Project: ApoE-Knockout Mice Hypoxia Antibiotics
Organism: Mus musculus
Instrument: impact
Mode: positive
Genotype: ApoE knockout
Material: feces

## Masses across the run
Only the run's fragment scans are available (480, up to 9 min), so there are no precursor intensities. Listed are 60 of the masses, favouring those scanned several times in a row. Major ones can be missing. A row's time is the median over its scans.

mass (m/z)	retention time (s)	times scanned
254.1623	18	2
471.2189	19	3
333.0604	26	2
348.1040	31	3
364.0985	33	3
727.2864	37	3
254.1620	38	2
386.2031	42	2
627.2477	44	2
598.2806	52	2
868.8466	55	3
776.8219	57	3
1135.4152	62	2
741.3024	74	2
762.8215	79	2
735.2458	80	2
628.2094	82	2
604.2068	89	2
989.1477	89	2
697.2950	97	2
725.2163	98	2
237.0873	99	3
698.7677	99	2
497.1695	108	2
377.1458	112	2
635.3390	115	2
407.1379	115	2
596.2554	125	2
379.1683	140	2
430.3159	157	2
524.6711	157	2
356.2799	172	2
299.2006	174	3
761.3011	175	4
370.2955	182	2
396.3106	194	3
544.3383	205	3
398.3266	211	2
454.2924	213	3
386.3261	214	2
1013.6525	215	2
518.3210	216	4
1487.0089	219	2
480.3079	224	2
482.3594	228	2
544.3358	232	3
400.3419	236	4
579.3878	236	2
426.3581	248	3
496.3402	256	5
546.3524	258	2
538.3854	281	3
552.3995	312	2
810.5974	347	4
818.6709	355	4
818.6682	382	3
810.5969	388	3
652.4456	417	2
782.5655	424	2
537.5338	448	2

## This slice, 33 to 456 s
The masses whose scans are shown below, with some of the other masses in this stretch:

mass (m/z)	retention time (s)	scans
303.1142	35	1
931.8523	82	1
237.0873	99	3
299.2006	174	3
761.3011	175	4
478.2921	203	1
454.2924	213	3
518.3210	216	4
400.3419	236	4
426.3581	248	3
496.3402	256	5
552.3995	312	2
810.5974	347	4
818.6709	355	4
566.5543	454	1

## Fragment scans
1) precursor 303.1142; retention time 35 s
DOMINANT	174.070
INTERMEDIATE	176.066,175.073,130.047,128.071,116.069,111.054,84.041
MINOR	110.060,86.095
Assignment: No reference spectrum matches. Formula: undetermined. Mass differences fit C5H7NO3 to 174.070. By mass alone: 128.071 C6H10NO2+.

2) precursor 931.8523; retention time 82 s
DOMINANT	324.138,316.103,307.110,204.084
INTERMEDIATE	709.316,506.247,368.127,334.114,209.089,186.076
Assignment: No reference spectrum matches. Formula: undetermined.

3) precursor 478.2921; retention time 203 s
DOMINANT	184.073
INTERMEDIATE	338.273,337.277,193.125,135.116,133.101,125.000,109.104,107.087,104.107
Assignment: Fragment formulas: 184.073 C5H15NO4P+, 135.116 C10H15+, 104.107 C5H14NO+. Ion formula C23H45NO7P+; adduct and structure open. Class: Glycerophospholipids.

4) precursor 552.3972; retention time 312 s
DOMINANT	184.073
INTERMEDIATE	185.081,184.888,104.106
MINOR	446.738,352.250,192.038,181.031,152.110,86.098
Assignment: A weak lead: LPC 20:0, C28H58NO7P, [M+H]+. This scan alone may not settle the call.

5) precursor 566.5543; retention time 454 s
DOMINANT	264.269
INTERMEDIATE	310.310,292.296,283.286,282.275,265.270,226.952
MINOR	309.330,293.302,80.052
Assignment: A weak lead: Cer 36:1;O2, C36H71NO3, [M+H]+.

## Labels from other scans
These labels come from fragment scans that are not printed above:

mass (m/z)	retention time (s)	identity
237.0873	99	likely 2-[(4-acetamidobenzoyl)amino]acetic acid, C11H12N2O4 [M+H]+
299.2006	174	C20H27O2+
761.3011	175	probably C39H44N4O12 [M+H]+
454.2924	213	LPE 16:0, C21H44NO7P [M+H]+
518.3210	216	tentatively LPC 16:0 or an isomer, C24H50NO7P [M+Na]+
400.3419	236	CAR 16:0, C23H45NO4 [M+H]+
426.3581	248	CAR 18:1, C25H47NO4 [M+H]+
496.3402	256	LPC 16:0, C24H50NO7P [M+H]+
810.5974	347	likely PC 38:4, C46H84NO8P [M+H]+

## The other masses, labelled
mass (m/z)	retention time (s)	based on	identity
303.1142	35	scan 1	unknown
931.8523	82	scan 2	unknown
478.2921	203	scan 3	C23H45NO7P+
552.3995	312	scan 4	tentatively LPC 20:0, C28H58NO7P [M+H]+
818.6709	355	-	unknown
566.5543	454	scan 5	tentatively Cer 36:1;O2, C36H71NO3 [M+H]+